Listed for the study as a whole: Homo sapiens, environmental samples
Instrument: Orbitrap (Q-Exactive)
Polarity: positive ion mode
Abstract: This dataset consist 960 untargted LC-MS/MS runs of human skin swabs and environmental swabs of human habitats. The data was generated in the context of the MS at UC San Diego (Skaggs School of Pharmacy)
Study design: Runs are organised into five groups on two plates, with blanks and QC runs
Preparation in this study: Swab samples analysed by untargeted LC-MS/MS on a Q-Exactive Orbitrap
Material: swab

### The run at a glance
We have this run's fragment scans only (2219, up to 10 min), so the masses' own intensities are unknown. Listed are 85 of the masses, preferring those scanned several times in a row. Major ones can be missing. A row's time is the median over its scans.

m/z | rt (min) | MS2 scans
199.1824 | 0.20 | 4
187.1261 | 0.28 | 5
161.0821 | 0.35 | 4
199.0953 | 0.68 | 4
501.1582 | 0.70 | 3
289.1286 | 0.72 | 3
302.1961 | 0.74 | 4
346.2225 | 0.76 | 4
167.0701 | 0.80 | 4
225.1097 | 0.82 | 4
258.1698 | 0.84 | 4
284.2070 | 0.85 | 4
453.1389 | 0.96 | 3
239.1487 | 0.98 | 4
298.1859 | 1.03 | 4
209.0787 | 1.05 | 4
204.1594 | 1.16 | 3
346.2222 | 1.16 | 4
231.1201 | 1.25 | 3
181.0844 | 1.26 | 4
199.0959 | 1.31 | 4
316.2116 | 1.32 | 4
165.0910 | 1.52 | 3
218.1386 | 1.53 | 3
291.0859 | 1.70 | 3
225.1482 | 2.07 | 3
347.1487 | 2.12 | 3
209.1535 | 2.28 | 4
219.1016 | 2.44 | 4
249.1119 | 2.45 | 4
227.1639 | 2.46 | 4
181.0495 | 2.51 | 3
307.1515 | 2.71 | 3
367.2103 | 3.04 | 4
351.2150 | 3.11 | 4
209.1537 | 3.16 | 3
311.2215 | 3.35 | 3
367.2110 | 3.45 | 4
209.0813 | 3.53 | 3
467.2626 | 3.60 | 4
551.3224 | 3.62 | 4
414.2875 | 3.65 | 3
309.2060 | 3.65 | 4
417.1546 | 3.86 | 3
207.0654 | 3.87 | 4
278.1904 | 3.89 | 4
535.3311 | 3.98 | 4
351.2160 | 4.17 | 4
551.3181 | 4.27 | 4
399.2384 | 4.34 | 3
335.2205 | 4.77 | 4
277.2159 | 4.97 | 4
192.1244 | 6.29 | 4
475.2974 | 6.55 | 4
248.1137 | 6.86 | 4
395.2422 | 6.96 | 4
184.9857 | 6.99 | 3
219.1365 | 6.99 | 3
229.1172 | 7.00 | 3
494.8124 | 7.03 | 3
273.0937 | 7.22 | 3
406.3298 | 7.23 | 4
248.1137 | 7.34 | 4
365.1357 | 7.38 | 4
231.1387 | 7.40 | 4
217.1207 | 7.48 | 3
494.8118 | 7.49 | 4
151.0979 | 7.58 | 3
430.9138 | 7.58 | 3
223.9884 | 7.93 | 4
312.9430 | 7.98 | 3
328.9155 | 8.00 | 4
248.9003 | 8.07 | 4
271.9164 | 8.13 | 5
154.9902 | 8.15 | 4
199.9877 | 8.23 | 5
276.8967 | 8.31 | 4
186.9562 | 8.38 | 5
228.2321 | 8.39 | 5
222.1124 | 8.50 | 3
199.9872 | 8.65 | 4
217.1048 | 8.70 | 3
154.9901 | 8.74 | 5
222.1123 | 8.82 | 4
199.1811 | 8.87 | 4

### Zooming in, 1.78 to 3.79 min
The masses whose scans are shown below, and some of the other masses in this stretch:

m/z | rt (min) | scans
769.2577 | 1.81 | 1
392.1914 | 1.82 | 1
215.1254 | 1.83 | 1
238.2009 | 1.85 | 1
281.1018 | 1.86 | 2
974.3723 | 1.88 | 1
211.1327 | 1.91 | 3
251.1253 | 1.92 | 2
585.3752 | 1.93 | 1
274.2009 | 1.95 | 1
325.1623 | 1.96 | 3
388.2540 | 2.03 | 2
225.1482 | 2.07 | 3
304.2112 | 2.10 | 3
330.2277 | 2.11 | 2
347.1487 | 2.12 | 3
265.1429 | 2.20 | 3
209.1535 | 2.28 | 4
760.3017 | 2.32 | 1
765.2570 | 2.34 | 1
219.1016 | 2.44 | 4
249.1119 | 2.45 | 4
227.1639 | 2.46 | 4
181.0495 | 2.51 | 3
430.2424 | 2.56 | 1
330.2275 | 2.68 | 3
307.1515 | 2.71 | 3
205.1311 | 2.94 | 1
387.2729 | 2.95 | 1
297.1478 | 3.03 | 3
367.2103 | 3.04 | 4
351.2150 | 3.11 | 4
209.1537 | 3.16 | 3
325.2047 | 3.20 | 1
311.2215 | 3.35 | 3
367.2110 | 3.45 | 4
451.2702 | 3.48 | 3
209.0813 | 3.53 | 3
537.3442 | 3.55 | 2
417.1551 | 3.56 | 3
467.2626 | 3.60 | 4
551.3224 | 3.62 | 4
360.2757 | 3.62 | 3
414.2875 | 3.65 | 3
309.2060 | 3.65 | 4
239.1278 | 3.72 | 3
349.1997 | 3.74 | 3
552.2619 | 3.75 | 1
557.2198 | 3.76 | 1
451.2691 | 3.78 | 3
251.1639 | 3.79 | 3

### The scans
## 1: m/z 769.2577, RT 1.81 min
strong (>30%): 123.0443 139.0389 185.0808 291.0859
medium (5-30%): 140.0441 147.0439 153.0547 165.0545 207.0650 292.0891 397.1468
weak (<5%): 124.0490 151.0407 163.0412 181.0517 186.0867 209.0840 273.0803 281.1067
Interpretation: Tentative composition C35H45O19+. (p = 0.67).
Peak formulas, by exact mass: 123.0443 = C7H7O2+; 139.0389 = C7H7O3+; 147.0439 = C9H7O2+; 153.0547 = C8H9O3+; 165.0545 = C9H9O3+; 185.0808 = C9H13O4+; 207.0650 = C11H11O4+; 291.0859 = C15H15O6+

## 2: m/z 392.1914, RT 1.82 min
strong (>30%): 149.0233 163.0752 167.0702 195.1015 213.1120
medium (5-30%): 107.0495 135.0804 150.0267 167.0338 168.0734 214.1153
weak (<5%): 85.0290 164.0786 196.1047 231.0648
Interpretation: Tentatively Dihydrosyringin, COc1cc(CCCO)cc(OC)c1OC1OC(CO)C(O)C(O)C1O or a related isomer (C17H26O9, [M+NH4]+). (p = 0.62). Likely class: Organooxygen compounds.
Peak formulas, by exact mass: 85.0290 = C4H5O2+; 107.0495 = C7H7O+; 149.0233 = C8H5O3+; 163.0752 = C10H11O2+; 167.0338 = C8H7O4+; 167.0702 = C9H11O3+; 195.1015 = C11H15O3+ loss of C6H15NO6; 213.1120 = C11H17O4+ loss of C6H13NO5

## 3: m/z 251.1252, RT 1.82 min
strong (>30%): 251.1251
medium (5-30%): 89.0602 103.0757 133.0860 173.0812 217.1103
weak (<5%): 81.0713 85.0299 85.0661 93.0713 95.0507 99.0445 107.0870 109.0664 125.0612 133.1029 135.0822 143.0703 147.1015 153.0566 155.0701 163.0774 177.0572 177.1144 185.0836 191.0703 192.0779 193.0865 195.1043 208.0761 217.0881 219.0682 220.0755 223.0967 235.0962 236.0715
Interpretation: Ion C12H20NaO4+, likely [M+Na]+ of C12H20O4; structure open. A better scan would help confirm this. (p = 0.76).
Peak formulas, by exact mass: 89.0602 = C4H9O2+ loss of C8H11NaO2; 99.0445 = C5H7O2+ loss of C7H13NaO2; 103.0757 = C5H11O2+ loss of C7H9NaO2; 133.0860 = C6H13O3+ loss of C6H7NaO; 143.0703 = C7H11O3+ loss of C5H9NaO; 147.1015 = C7H15O3+ loss of C5H5NaO; 155.0701 = C8H11O3+ loss of C4H9NaO; 173.0812 = C8H13O4+ loss of C4H7Na; 251.1251 = C12H20NaO4+ precursor

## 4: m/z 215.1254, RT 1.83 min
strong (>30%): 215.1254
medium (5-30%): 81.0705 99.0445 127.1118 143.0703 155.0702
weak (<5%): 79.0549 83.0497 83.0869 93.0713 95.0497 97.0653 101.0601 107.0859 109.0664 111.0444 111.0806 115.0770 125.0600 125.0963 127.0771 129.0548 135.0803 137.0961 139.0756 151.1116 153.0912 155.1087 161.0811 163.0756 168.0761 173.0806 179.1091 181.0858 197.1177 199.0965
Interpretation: Composition C7H15N6O2+; not identified further. May be an in-source fragment.

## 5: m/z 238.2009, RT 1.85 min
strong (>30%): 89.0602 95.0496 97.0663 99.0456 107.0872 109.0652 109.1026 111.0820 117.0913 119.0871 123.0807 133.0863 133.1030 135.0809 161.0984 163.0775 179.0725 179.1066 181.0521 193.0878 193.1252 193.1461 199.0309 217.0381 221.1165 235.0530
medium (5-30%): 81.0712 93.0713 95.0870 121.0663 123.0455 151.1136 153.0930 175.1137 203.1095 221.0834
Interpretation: Tentative composition C11H28NO4+. A better scan would help confirm this. Much of the strong signal is not assigned to this ion.

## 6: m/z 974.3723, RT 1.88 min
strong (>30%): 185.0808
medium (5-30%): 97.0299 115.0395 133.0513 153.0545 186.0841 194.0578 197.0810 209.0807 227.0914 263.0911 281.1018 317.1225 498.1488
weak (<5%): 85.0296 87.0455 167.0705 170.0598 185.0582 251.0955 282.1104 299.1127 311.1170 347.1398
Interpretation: Tentative composition C40H64NO26+. (p = 0.67).
Peak formulas, by exact mass: 115.0395 = C5H7O3+; 153.0545 = C8H9O3+; 185.0808 = C9H13O4+; 197.0810 = C10H13O4+; 209.0807 = C11H13O4+; 227.0914 = C11H15O5+; 263.0911 = C14H15O5+; 281.1018 = C14H17O6+; 299.1127 = C14H19O7+; 317.1225 = C14H21O8+; 498.1488 = C36H20NO2+

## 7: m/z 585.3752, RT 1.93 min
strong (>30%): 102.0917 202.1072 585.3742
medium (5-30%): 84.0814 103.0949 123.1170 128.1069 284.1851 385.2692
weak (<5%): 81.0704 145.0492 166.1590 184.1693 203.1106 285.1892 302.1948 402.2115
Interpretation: Tentative composition C30H53N2O9+. (p = 0.69).
Peak formulas, by exact mass: 81.0704 = C6H9+; 84.0814 = C5H10N+; 102.0917 = C5H12NO+; 123.1170 = C9H15+; 128.1069 = C7H14NO+; 184.1693 = C11H22NO+; 202.1072 = C9H16NO4+; 284.1851 = C15H26NO4+; 385.2692 = C20H37N2O5+; 402.2115 = C19H32NO8+ loss of C11H21NO; 585.3742 = C30H53N2O9+ precursor
Possible structures for C30H52N2O9 [M+H]+ (probability): CC1(C)CC(OC(=O)CCC(=O)OC2CC(C)(C)N(CCOC(=O)CCC(=O)O)C(C)(C)C2)CC(C)(C)N1CCO (in silico): 0.10; something else: 0.90

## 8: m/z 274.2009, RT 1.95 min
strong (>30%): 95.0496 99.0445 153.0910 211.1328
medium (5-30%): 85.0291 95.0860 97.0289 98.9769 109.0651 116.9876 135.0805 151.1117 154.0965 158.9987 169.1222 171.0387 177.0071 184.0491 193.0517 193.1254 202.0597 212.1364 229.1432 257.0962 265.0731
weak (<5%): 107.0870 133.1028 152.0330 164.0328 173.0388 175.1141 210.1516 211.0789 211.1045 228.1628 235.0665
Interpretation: Ion C14H28NO4+, likely [M+NH4]+ of C14H24O4; structure open. (p = 0.85).
Peak formulas, by exact mass: 85.0291 = C4H5O2+ loss of C10H23NO2; 95.0496 = C6H7O+; 95.0860 = C7H11+ loss of C7H17NO4; 97.0289 = C5H5O2+; 99.0445 = C5H7O2+ loss of C9H21NO2; 109.0651 = C7H9O+; 169.1222 = C10H17O2+ loss of C4H11NO2; 211.1328 = C12H19O3+; 229.1432 = C12H21O4+ loss of C2H7N

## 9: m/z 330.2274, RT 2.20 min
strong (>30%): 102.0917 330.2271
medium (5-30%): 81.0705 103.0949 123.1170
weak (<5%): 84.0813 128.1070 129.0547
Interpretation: Ion C17H32NO5+, likely [M+H]+ of C17H31NO5; structure open. (p = 0.90). Likely class: Fatty Acyls.
Peak formulas, by exact mass: 81.0705 = C6H9+; 102.0917 = C5H12NO+; 123.1170 = C9H15+; 129.0547 = C6H9O3+; 330.2271 = C17H32NO5+ precursor
Possible structures for C17H31NO5 [M+H]+ (probability): CCOC(=O)CCC(=O)OC1CC(C)(C)N(CCO)C(C)(C)C1 (in silico): 0.20; CCOC(=O)CCC(=O)OC(C)N1C(C)(C)CC(O)CC1(C)C: 0.03; something else: 0.77

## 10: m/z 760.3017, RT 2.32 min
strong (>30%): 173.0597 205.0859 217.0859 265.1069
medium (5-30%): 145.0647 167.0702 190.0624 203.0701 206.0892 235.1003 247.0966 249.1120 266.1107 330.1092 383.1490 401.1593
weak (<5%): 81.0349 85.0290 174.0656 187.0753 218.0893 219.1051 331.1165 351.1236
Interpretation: Composition C34H50NO18+; not identified further. (p = 1.00). Likely class: Lignan glycosides.
Peak formulas, by exact mass: 145.0647 = C10H9O+; 167.0702 = C9H11O3+; 173.0597 = C11H9O2+; 187.0753 = C12H11O2+; 190.0624 = C11H10O3+•; 203.0701 = C12H11O3+; 205.0859 = C12H13O3+; 217.0859 = C13H13O3+; 235.1003 = C16H13NO+•; 247.0966 = C14H15O4+; 249.1120 = C14H17O4+; 265.1069 = C14H17O5+; 383.1490 = C22H23O6+; 401.1593 = C22H25O7+

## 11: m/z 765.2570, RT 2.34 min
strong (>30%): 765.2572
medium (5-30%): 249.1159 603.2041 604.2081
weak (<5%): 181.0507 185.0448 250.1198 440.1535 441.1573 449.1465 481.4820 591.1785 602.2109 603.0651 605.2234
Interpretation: Likely Eleutheroside E, COc1cc(C2OCC3C(c4cc(OC)c(OC5OC(CO)C(O)C(O)C5O)c(OC)c4)OCC23)cc(OC)c1OC1OC(CO)C(O)C(O)C1O or a close isomer (C34H46O18, [M+Na]+). (p = 0.78). Likely class: Lignan glycosides.
Peak formulas, by exact mass: 185.0448 = C8H9O5+; 440.1535 = C17H28O13+•; 441.1573 = C15H30NaO13+; 603.2041 = C28H36NaO13+ loss of C6H10O5; 765.2572 = C34H46NaO18+ precursor

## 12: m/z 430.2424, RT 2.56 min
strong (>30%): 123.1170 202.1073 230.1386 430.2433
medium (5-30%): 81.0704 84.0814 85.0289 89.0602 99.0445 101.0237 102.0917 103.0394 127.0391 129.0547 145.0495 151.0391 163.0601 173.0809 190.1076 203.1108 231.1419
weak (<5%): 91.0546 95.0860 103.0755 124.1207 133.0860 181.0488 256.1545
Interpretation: Ion C21H36NO8+, likely [M+H]+ of C21H35NO8; structure open. (p = 0.91).
Peak formulas, by exact mass: 81.0704 = C6H9+; 84.0814 = C5H10N+; 85.0289 = C4H5O2+; 89.0602 = C4H9O2+; 99.0445 = C5H7O2+; 101.0237 = C4H5O3+; 102.0917 = C5H12NO+; 103.0394 = C4H7O3+; 123.1170 = C9H15+; 127.0391 = C6H7O3+; 129.0547 = C6H9O3+; 145.0495 = C6H9O4+; 151.0391 = C8H7O3+; 163.0601 = C6H11O5+; 173.0809 = C8H13O4+; 190.1076 = C8H16NO4+; 202.1073 = C9H16NO4+; 230.1386 = C11H20NO4+; 256.1545 = C13H22NO4+ loss of C8H14O4; 430.2433 = C21H36NO8+ precursor
Possible structures for C21H35NO8 [M+H]+ (probability): CCOC(=O)CCC(=O)OCCN1C(C)(C)CC(OC(=O)CCC(=O)O)CC1(C)C (in silico): 0.20; something else: 0.80

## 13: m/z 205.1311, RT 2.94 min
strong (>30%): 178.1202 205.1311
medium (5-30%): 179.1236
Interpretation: Composition C10H18N2NaO+; not identified further. (p = 0.94).
Peak formulas, by exact mass: 178.1202 = C9H17NNaO+ loss of HCN; 205.1311 = C10H18N2NaO+ precursor

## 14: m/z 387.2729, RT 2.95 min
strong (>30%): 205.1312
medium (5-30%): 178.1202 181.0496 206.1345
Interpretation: Composition C20H36N4NaO2+; not identified further. (p = 0.98).
Peak formulas, by exact mass: 178.1202 = C9H17NNaO+; 205.1312 = C10H18N2NaO+ loss of C10H18N2O

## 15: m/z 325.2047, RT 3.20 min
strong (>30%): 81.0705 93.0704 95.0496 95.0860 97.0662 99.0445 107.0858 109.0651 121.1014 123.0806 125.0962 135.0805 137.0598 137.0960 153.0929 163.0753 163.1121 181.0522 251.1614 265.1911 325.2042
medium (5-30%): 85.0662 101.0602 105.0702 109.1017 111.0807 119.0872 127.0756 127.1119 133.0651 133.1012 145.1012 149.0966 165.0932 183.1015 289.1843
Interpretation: Mass differences fit 2 H2O to 289.1843. By mass alone: 163.1121 C11H15O+, 149.0966 C10H13O+, 145.1012 C11H13+, 137.0960 C9H13O+, 133.1012 C10H13+, 127.1119 C8H15O+, 121.1014 C9H13+, 111.0807 C7H11O+, 109.1017 C8H13+, 109.0651 C7H9O+, 107.0858 C8H11+, 105.0702 C8H9+, 101.0602 C5H9O2+, 99.0445 C5H7O2+, 95.0860 C7H11+, 95.0496 C6H7O+, 93.0704 C7H9+, 81.0705 C6H9+.

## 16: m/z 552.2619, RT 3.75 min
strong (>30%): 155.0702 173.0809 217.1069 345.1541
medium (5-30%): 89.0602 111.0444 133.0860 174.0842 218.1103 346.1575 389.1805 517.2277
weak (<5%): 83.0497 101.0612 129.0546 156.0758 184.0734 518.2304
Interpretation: Ion C24H42NO13+, likely [M+NH4]+ of C24H38O13; structure open. (p = 0.96).
Peak formulas, by exact mass: 89.0602 = C4H9O2+; 111.0444 = C6H7O2+; 133.0860 = C6H13O3+; 155.0702 = C8H11O3+; 173.0809 = C8H13O4+; 217.1069 = C10H17O5+; 345.1541 = C16H25O8+; 389.1805 = C18H29O9+ loss of C6H13NO4; 517.2277 = C24H37O12+ loss of H2O + NH3
Possible structures for C24H38O13 [M+NH4]+ (probability): O=C(O)CCCCC(=O)OCCOC(=O)CCCCC(=O)OCCOC(=O)CCCCC(=O)OCCO (in silico): 0.08; O=C(O)CCCCC(=O)OCCOCCOC(=O)CCCCC(=O)OCCOC(=O)CCCCC(=O)O (in silico): 0.03; something else: 0.89

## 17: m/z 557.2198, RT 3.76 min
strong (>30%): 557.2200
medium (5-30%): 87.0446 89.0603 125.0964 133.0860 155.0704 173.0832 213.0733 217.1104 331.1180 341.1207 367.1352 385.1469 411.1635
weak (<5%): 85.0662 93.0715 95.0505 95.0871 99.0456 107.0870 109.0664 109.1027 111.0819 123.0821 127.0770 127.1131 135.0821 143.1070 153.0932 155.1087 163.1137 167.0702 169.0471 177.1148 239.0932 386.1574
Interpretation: Ion C24H38NaO13+, likely [M+Na]+ of C24H38O13; structure open. (p = 0.93).
Peak formulas, by exact mass: 87.0446 = C4H7O2+; 89.0603 = C4H9O2+; 133.0860 = C6H13O3+; 143.1070 = C8H15O2+; 155.0704 = C8H11O3+; 167.0702 = C9H11O3+; 169.0471 = C6H10NaO4+; 213.0733 = C8H14NaO5+; 341.1207 = C14H22NaO8+; 385.1469 = C16H26NaO9+ loss of C8H12O4; 386.1574 = C18H26O9+•; 411.1635 = C18H28NaO9+ loss of C6H10O4; 557.2200 = C24H38NaO13+ precursor
Possible structures for C24H38O13 [M+Na]+ (probability): O=C(O)CCCCC(=O)OCCOC(=O)CCCCC(=O)OCCOC(=O)CCCCC(=O)OCCO (in silico): 0.14; something else: 0.86

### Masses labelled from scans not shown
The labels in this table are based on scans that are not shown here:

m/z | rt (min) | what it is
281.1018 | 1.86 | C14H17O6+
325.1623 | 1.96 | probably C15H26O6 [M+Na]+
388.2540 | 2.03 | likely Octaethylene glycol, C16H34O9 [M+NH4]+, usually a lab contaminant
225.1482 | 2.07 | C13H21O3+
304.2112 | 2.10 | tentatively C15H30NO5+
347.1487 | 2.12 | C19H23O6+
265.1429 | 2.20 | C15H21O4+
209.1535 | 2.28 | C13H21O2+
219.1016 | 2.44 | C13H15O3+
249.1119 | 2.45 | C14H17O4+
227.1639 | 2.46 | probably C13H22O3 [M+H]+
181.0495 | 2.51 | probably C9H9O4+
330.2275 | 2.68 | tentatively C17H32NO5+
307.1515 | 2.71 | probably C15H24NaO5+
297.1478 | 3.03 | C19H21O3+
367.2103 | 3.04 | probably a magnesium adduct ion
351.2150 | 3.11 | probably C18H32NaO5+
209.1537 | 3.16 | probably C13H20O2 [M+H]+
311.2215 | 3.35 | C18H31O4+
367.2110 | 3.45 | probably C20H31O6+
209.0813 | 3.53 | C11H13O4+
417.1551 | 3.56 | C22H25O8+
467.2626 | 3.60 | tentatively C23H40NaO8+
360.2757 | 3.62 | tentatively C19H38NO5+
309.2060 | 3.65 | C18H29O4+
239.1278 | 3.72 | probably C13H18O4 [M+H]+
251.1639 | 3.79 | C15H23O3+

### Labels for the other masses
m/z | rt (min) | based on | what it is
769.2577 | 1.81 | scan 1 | tentatively C35H45O19+
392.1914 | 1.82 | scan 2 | tentatively Dihydrosyringin or an isomer, C17H26O9 [M+NH4]+
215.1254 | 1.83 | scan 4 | probably C7H15N6O2+
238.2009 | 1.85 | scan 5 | tentatively C11H28NO4+ (the spectrum may be mixed)
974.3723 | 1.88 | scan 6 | tentatively C40H64NO26+
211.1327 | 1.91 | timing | probably [M+H-H2O]+ of the molecule that gives 251.1253 (C12H20O4)
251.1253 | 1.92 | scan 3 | probably C12H20O4 [M+Na]+
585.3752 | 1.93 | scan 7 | tentatively C30H53N2O9+
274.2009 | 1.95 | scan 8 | probably C14H24O4 [M+NH4]+
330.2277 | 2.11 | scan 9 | probably C17H31NO5 [M+H]+
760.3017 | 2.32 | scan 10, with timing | probably [M+NH4]+ of the molecule that gives 765.2570 (likely Eleutheroside E or an isomer)
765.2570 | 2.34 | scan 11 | likely Eleutheroside E or an isomer, C34H46O18 [M+Na]+
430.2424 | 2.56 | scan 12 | probably C21H35NO8 [M+H]+
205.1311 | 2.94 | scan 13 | C10H18N2NaO+
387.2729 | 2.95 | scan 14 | C20H36N4NaO2+
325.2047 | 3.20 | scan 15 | unlabelled
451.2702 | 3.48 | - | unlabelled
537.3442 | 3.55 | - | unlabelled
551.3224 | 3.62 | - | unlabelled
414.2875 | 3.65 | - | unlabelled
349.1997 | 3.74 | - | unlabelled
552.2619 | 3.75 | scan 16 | probably C24H38O13 [M+NH4]+
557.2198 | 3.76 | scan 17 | probably C24H38O13 [M+Na]+
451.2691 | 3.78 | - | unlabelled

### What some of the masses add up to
- At 1.92 min, 2 masses probably come from one molecule, C12H20O4: 251.1253 [M+Na]+ and 211.1327 [M+H-H2O]+.
- At 2.34 min, 2 masses probably come from one molecule, likely Eleutheroside E or an isomer (C34H46O18): 765.2570 [M+Na]+ and 760.3017 [M+NH4]+.